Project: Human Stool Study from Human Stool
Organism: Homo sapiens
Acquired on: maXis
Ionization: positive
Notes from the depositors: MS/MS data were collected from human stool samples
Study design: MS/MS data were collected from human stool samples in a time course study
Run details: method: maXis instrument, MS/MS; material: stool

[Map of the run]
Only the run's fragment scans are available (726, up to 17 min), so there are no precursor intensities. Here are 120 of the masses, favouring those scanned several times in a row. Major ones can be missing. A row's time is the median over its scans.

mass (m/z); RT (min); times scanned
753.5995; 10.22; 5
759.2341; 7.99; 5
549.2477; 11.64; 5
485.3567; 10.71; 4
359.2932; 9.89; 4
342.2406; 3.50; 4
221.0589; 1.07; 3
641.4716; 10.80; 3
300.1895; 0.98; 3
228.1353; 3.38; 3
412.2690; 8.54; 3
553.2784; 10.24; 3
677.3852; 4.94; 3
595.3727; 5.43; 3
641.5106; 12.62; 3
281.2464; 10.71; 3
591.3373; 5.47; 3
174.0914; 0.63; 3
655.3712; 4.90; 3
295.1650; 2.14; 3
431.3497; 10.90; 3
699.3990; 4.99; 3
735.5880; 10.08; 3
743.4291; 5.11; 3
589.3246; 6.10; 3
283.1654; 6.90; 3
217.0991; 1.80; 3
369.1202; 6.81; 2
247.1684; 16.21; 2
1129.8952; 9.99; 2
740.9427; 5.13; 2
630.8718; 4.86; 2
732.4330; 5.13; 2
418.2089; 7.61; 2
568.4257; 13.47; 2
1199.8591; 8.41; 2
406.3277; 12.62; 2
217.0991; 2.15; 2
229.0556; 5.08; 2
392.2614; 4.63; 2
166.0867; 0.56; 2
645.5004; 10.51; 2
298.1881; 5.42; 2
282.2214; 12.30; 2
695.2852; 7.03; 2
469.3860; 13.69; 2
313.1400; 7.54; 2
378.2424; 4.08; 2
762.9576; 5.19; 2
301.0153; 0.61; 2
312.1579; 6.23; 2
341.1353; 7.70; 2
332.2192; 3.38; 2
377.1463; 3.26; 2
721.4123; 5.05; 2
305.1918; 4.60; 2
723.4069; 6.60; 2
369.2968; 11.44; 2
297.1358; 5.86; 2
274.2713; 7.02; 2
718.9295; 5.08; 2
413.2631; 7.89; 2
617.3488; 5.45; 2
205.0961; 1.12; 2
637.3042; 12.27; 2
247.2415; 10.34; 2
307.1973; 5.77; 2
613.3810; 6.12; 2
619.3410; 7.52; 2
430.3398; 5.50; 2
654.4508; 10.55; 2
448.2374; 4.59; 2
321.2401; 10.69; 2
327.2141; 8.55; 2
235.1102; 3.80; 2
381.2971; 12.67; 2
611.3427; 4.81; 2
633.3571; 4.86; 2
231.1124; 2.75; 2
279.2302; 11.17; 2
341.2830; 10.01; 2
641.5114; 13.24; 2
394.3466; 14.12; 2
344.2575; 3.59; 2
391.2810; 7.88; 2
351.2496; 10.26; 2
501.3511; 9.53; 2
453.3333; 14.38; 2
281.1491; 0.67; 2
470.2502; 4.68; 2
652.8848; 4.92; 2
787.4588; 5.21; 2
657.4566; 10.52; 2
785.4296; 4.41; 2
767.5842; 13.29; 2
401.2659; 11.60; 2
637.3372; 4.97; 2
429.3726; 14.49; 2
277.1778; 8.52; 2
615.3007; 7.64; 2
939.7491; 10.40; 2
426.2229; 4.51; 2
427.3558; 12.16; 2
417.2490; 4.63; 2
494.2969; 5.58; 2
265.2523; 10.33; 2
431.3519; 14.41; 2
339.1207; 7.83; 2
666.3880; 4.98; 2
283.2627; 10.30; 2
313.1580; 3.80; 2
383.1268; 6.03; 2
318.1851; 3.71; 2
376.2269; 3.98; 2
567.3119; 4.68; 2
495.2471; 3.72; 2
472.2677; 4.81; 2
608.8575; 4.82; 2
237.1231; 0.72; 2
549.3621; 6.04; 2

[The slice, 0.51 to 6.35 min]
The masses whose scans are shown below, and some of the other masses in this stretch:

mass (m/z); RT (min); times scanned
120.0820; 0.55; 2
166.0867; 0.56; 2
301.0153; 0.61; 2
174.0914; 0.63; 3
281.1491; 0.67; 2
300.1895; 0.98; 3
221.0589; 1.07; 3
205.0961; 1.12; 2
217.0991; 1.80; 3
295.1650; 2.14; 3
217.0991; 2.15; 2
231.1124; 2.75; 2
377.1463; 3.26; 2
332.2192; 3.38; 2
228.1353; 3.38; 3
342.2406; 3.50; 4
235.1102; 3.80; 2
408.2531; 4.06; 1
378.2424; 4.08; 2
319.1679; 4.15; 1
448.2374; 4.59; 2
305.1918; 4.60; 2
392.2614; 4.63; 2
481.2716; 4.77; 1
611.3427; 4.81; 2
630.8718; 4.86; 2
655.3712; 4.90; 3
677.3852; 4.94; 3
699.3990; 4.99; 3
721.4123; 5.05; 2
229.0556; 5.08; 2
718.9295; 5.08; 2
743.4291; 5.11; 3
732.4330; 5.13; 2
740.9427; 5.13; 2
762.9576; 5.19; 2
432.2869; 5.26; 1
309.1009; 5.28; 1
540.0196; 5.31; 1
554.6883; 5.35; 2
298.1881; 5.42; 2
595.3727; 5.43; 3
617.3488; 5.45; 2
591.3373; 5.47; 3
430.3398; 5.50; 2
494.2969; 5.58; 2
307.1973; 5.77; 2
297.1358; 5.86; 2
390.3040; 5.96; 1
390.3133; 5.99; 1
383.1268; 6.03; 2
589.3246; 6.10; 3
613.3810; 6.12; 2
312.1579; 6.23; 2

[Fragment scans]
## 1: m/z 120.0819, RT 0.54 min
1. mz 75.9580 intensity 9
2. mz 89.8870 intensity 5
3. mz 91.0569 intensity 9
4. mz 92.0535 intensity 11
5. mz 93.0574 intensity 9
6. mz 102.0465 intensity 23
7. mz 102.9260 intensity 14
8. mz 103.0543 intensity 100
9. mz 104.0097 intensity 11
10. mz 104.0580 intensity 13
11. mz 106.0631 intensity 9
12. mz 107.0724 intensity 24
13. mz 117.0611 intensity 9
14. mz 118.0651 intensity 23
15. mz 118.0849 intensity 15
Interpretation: Ion formula C8H10N+; adduct and structure open. (p = 0.92).
Annotated peaks: 103.0543 = C8H7+ loss of NH3; 106.0631 = C7H8N+ loss of CH2

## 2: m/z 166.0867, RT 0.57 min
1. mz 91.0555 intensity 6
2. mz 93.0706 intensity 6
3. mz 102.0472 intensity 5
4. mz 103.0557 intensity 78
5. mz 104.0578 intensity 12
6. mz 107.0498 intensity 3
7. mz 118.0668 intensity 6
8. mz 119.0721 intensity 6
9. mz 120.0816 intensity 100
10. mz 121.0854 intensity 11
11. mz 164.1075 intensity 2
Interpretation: [M+H]+, C9H11NO2, NC(Cc1ccccc1)C(=O)O, Phenylalanine [level 2] No standard was run, so an isomer is possible.
Annotated peaks: 91.0555 = C7H7+ benzyl/tropylium; 93.0706 = C7H9+ from *Cc1ccccc1; 107.0498 = C7H7O+ loss of C2H5NO; 120.0816 = C8H10N+ phenylalanine immonium

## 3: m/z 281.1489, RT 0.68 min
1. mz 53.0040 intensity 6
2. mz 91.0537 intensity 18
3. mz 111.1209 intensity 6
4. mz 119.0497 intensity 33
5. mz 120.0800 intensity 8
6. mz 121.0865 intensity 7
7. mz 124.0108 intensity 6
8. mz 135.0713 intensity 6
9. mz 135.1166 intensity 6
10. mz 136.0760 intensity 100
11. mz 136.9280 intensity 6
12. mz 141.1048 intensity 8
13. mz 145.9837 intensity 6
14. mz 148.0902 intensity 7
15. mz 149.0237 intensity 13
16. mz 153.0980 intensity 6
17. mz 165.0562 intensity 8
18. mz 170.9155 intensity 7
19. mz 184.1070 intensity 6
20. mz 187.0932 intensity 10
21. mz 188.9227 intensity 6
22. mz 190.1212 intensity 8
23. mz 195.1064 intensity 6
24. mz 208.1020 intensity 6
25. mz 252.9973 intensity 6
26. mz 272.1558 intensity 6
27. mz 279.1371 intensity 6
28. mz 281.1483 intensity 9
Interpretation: C14H21N2O4+; most likely C14H20N2O4 as [M+H]+. No structure assigned. A better scan would help confirm this. (p = 0.86).
Annotated peaks: 91.0537 = C7H7+; 119.0497 = C8H7O+; 120.0800 = C8H10N+; 121.0865 = C5H13O3+; 135.1166 = C10H15+; 136.0760 = C8H10NO+; 149.0237 = C8H5O3+; 190.1212 = C12H16NO+ loss of C2H5NO3; 281.1483 = C14H21N2O4+ precursor

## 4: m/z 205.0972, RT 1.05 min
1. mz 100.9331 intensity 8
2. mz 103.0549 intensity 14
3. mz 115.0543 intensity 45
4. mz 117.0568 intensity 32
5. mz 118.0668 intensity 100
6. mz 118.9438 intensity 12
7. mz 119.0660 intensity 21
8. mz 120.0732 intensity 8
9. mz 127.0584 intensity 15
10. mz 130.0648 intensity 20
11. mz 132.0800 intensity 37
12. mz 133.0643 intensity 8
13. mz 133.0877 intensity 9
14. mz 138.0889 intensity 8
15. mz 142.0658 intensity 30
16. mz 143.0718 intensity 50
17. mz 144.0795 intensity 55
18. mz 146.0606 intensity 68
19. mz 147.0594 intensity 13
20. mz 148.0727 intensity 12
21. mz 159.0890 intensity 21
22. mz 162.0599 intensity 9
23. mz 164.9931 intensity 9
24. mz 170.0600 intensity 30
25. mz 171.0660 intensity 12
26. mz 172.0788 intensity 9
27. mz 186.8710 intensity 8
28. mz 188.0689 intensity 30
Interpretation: Tentatively Tryptophan, NC(Cc1c[nH]c2ccccc12)C(=O)O (C11H12N2O2, [M+H]+). (p = 0.69). Class: Indoles and derivatives.
Structure candidates for C11H12N2O2 [M+H]+, most likely first: Tryptophan, NC(Cc1c[nH]c2ccccc12)C(=O)O 0.69; none of these 0.31
Annotated peaks: 103.0549 = C8H7+; 115.0543 = C9H7+ loss of C2H6N2O2; 130.0648 = C9H8N+ loss of C2H5NO2; 132.0800 = C9H10N+ loss of C2H3NO2; 133.0643 = C9H9O+ loss of C2H4N2O; 138.0889 = C8H12NO+ loss of C3HNO; 142.0658 = C10H8N+ loss of CH5NO2; 144.0795 = C10H10N+ loss of CH3NO2; 146.0606 = C9H8NO+ loss of C2H5NO; 170.0600 = C11H8NO+ loss of H2O + NH3; 188.0689 = C11H10NO2+ loss of NH3

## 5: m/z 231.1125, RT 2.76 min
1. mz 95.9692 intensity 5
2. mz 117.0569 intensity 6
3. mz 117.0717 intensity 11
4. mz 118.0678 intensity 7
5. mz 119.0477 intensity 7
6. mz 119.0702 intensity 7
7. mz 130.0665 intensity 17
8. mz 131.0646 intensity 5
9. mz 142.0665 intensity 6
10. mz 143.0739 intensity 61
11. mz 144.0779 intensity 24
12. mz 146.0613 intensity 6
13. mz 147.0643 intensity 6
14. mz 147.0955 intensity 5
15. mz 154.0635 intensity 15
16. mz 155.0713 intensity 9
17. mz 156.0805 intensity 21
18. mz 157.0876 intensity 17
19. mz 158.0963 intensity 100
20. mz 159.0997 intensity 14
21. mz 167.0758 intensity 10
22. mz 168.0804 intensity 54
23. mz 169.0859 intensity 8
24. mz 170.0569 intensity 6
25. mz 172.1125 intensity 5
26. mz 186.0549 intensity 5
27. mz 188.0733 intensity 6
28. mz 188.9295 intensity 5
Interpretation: Formula C13H14N2O2, ion [M+H]+. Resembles Tetrahydroharman-3-carboxylic acid (CC1NC(C(=O)O)Cc2c1[nH]c1ccccc21) but not peak for peak; possibly an isomer.
Annotated peaks: 154.0635 = C11H8N+ loss of C2H7NO2; 156.0805 = C11H10N+ loss of C2H5NO2; 158.0963 = C11H12N+ loss of C2H3NO2; 168.0804 = C12H10N+ loss of CH5NO2

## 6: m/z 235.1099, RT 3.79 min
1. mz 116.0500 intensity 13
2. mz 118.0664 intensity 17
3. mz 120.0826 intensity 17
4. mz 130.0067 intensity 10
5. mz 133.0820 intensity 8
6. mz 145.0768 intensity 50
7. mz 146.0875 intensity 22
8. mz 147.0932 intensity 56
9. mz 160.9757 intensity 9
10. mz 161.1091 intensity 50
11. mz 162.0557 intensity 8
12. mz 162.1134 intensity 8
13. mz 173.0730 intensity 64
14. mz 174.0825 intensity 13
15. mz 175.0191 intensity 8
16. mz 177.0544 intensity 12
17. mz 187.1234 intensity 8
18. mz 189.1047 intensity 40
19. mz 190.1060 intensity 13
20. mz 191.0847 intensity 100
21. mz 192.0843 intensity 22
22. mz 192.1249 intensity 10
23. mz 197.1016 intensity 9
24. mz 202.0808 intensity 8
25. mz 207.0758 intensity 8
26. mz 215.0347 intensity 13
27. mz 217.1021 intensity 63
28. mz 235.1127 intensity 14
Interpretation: Losses from the precursor: CH2O2 to 189.1047, C2H2O3 to 161.1091.

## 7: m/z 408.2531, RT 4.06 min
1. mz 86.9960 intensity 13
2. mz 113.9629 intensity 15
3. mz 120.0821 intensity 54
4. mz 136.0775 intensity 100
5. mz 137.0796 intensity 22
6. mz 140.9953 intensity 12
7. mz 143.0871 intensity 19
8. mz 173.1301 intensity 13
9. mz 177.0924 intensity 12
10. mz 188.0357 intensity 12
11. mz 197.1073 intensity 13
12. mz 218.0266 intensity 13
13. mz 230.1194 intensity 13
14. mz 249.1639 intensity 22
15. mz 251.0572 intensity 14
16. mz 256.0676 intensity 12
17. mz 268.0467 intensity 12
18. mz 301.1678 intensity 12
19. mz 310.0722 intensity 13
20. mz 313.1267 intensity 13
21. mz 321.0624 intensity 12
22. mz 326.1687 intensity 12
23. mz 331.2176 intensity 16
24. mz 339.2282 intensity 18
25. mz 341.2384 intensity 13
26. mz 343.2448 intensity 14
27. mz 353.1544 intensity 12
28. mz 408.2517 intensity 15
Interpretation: Ranked ion formulas (unconfirmed): C23H38NO3S+ 0.27.

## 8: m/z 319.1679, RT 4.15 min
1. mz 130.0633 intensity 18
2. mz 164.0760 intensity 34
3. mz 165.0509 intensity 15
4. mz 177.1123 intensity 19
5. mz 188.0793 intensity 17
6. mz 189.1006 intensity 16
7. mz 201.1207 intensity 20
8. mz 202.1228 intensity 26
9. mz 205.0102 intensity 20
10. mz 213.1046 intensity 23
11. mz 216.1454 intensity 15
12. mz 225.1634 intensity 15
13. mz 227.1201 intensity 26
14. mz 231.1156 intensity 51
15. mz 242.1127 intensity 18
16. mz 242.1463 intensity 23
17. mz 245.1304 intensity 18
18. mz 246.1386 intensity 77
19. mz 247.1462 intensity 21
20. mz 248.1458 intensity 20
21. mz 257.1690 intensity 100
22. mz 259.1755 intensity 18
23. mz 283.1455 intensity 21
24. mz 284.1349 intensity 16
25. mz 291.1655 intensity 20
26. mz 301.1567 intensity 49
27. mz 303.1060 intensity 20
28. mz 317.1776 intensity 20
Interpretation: Losses from the precursor: H2O to 301.1567, 2 H2O to 283.1455.

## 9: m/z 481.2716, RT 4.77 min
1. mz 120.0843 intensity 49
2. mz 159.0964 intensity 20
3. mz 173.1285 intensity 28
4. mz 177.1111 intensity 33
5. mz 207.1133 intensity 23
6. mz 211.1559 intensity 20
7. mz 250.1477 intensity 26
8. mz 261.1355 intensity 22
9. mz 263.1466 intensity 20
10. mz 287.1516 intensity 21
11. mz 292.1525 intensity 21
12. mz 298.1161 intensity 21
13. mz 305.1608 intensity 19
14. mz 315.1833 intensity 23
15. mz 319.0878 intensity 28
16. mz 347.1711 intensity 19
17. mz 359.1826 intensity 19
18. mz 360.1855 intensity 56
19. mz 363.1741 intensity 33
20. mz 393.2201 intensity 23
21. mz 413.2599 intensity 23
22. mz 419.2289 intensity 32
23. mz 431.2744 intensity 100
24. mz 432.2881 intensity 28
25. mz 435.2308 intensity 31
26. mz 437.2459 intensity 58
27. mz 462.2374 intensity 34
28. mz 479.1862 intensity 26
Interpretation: Losses from the precursor: C2H6O to 435.2308.

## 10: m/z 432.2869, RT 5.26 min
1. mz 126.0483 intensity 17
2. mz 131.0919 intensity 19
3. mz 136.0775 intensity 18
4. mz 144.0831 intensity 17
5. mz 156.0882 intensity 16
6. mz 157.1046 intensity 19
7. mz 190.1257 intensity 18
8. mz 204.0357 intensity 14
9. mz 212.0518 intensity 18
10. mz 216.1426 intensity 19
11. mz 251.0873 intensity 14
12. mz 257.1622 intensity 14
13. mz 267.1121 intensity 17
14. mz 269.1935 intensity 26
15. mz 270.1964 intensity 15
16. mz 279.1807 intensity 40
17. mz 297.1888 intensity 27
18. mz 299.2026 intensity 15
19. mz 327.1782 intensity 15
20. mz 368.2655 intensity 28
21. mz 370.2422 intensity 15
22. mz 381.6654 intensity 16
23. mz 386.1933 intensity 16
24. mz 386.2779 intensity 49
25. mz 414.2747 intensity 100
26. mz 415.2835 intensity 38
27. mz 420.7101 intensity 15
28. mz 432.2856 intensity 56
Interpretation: Losses from the precursor: H2O to 414.2747. Ranked ion formulas (unconfirmed): C21H42N3O4S+ 0.37.

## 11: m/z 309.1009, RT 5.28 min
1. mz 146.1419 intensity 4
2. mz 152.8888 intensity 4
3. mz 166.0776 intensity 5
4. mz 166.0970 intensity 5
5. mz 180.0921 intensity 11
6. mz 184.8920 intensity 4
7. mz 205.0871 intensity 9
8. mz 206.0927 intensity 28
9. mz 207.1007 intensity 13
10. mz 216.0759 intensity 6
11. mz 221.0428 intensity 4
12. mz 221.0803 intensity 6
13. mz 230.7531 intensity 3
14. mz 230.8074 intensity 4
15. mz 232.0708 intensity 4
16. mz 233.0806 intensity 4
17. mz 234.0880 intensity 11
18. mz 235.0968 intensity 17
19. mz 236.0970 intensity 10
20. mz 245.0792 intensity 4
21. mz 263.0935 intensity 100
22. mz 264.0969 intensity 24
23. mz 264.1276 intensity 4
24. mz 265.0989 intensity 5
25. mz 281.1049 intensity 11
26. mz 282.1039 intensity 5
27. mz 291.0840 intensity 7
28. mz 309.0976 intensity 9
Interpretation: Losses from the precursor: CO to 281.1049, CH2O2 to 263.0935. Ranked ion formulas (unconfirmed): C15H18ClN2O3+ 0.15.

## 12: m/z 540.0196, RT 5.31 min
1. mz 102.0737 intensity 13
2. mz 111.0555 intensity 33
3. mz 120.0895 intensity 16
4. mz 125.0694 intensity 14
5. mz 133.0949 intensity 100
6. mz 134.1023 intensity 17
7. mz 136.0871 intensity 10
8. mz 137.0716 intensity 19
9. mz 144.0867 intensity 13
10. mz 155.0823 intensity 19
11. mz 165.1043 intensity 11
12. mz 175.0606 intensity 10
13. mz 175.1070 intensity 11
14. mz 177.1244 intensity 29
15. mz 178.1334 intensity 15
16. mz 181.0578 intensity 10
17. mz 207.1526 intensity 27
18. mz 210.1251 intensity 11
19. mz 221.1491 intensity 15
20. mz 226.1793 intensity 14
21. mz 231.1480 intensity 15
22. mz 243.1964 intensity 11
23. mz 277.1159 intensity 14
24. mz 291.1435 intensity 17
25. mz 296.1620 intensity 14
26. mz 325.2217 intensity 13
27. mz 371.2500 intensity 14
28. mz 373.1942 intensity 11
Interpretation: Small ions: 133.0949 C5H13N2O2+, 111.0555 C5H7N2O+.

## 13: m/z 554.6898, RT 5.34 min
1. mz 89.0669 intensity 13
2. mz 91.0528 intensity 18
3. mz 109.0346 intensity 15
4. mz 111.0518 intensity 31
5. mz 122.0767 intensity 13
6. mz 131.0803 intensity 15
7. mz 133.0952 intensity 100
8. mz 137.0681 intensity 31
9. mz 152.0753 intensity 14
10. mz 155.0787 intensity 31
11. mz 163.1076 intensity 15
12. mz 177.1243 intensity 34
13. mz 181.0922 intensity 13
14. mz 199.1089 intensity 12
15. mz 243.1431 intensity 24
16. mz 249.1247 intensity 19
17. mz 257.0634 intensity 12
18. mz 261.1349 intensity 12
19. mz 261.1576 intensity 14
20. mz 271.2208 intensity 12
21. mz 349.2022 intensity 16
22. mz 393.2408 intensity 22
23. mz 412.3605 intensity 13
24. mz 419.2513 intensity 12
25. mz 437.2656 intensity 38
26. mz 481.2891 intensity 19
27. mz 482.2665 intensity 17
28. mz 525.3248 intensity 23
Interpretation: Small ions: 133.0952 C5H13N2O2+.

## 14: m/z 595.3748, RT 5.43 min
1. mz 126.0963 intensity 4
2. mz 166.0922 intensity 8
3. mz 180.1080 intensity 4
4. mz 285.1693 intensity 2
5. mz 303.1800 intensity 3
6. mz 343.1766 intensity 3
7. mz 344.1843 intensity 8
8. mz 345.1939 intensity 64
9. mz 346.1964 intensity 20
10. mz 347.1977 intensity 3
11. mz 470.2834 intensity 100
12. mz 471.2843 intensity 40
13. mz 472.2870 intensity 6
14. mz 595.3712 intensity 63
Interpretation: No confident match or formula.

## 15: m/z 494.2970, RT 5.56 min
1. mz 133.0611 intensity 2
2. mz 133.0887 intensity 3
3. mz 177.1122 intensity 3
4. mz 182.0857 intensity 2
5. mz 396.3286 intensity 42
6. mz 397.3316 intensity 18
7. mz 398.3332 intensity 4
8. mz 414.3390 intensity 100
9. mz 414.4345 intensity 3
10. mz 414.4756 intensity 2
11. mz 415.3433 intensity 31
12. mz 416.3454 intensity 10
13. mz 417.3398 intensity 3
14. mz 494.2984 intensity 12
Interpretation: C27H44NO5S+; most likely C27H43NO5S as [M+H]+. No structure assigned. (p = 0.79).
Annotated peaks: 396.3286 = C27H42NO+ loss of H2O4S; 414.3390 = C27H44NO2+ loss of SO3

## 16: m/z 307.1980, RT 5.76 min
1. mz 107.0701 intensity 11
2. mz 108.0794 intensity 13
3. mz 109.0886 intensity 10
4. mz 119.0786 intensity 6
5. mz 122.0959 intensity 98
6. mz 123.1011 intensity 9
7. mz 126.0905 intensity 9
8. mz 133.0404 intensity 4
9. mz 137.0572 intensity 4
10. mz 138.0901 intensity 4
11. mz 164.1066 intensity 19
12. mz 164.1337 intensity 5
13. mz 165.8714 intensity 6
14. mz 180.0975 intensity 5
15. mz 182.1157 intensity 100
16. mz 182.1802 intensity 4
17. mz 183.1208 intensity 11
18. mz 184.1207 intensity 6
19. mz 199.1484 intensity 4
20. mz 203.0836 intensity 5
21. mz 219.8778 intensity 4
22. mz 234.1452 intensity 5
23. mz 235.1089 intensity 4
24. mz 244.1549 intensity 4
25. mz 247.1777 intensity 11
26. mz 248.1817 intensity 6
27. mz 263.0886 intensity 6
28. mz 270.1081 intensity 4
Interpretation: Ion formula probably C17H27N2O3+. (p = 0.51).
Annotated peaks: 107.0701 = C4H11O3+; 108.0794 = C7H10N+; 122.0959 = C8H12N+; 126.0905 = C7H12NO+; 133.0404 = C7H5N2O+; 137.0572 = C8H9O2+; 138.0901 = C8H12NO+; 164.1066 = C10H14NO+; 182.1157 = C10H16NO2+; 199.1484 = C15H19+; 234.1452 = C14H20NO2+ loss of C3H7NO; 235.1089 = C12H15N2O3+ loss of C5H12; 247.1777 = C15H23N2O+ loss of C2H4O2

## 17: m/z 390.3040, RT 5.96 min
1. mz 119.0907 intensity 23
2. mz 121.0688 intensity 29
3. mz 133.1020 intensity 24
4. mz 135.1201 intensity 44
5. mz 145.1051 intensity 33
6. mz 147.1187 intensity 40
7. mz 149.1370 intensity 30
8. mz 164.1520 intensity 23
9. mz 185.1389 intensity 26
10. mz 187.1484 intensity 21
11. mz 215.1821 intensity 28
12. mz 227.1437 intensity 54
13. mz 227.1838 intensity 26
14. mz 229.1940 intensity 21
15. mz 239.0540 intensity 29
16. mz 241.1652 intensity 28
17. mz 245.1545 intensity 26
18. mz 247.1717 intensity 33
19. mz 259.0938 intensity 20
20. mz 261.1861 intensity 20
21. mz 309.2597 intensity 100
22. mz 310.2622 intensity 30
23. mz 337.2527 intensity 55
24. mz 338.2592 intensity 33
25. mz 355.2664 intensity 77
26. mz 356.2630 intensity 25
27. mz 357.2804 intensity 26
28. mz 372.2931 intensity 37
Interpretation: Losses from the precursor: H2O to 372.2931, H2O + NH3 to 355.2664. Ranked ion formulas (unconfirmed): C21H44NO3S+ 0.10.

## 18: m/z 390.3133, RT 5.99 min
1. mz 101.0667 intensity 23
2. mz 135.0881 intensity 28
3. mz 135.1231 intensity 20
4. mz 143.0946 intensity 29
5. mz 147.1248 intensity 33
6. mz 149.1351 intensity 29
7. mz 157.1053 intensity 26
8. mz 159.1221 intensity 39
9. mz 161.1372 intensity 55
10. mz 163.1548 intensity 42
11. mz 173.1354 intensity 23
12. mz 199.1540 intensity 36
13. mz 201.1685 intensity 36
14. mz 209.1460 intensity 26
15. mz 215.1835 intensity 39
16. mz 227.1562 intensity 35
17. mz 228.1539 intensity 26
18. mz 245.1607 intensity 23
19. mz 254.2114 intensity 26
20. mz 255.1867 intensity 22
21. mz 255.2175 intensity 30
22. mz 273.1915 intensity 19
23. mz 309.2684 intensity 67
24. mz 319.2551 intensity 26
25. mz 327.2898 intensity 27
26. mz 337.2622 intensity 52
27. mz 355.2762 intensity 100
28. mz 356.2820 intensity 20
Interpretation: Losses from the precursor: H2O + NH3 to 355.2762. Small ions: 163.1548 C6H19N4O+, 147.1248 C5H15N4O+.

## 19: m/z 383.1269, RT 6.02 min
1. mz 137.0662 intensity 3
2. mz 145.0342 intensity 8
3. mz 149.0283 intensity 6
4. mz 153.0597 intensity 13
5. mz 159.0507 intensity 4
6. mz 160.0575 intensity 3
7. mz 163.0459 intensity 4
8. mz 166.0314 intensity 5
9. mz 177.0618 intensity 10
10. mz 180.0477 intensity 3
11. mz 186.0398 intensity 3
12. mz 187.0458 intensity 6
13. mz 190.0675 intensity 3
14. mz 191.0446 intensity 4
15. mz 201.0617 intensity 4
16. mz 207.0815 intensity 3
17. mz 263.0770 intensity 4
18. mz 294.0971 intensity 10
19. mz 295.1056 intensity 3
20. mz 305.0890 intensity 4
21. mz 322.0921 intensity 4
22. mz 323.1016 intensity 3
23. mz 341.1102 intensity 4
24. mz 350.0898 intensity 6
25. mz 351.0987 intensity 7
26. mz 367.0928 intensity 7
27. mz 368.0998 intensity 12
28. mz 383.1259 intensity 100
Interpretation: Losses from the precursor: CH4O to 351.0987, C8H13NO5 to 180.0477.

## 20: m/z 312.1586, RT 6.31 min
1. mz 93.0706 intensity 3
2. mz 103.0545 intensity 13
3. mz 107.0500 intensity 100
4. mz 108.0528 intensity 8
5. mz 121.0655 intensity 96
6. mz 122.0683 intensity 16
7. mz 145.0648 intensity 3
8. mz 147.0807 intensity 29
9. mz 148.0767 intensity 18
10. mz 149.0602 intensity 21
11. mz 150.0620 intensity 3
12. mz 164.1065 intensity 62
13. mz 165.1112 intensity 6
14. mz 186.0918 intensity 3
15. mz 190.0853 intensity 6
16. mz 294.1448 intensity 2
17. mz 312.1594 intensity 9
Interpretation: Ion formula probably C19H22NO3+. Another ion of the same compound would help confirm this. (p = 0.81).
Annotated peaks: 103.0545 = C8H7+; 107.0500 = C7H7O+; 121.0655 = C8H9O+; 147.0807 = C10H11O+; 149.0602 = C9H9O2+; 164.1065 = C10H14NO+; 190.0853 = C11H12NO2+; 312.1594 = C19H22NO3+ precursor

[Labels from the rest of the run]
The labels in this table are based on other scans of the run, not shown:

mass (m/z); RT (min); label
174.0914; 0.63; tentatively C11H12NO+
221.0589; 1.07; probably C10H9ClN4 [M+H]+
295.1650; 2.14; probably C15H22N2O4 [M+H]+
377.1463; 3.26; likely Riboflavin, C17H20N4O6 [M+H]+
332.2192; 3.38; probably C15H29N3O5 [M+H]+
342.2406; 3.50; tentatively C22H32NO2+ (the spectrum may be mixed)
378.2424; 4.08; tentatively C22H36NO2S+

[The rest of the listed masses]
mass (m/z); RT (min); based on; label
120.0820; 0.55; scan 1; C8H10N+
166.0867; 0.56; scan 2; putatively Phenylalanine, C9H11NO2 [M+H]+
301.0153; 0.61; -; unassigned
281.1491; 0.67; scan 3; probably C14H20N2O4 [M+H]+
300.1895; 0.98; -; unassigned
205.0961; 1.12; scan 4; tentatively Tryptophan, C11H12N2O2 [M+H]+
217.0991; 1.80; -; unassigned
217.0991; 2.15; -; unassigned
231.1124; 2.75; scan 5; tentatively Tetrahydroharman-3-carboxylic acid or an isomer, C13H14N2O2 [M+H]+
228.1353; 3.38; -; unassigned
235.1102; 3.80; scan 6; unassigned
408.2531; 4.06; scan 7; unassigned
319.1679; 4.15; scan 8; unassigned
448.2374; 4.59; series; likely a PEG-type polymer or detergent, one of a series with steps of C2H4O
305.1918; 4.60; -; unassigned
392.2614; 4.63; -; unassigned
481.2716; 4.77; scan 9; unassigned
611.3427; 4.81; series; likely a PEG-type polymer or detergent, one of a series with steps of C2H4O
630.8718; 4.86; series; likely a PEG-type polymer or detergent, one of a series with steps of C2H4O
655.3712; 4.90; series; likely a PEG-type polymer or detergent, one of a series with steps of C2H4O
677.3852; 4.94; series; likely a PEG-type polymer or detergent, one of a series with steps of C2H4O
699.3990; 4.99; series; likely a PEG-type polymer or detergent, one of a series with steps of C2H4O
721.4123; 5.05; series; likely a PEG-type polymer or detergent, one of a series with steps of C2H4O
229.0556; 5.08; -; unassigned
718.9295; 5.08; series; likely a PEG-type polymer or detergent, one of a series with steps of C2H4O
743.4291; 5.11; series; likely a PEG-type polymer or detergent, one of a series with steps of C2H4O
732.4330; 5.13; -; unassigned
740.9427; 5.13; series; likely a PEG-type polymer or detergent, one of a series with steps of C2H4O
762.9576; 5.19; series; likely a PEG-type polymer or detergent, one of a series with steps of C2H4O
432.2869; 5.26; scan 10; unassigned
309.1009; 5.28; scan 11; unassigned
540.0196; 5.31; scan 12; unassigned
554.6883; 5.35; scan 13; unassigned
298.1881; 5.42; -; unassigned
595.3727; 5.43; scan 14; unassigned
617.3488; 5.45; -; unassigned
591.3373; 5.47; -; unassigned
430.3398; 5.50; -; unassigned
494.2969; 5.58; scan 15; probably C27H43NO5S [M+H]+
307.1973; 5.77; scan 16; tentatively C17H27N2O3+
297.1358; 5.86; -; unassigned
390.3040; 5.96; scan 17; unassigned
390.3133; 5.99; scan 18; unassigned
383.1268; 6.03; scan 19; unassigned
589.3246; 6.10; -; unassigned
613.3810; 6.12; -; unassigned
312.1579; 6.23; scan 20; tentatively C19H22NO3+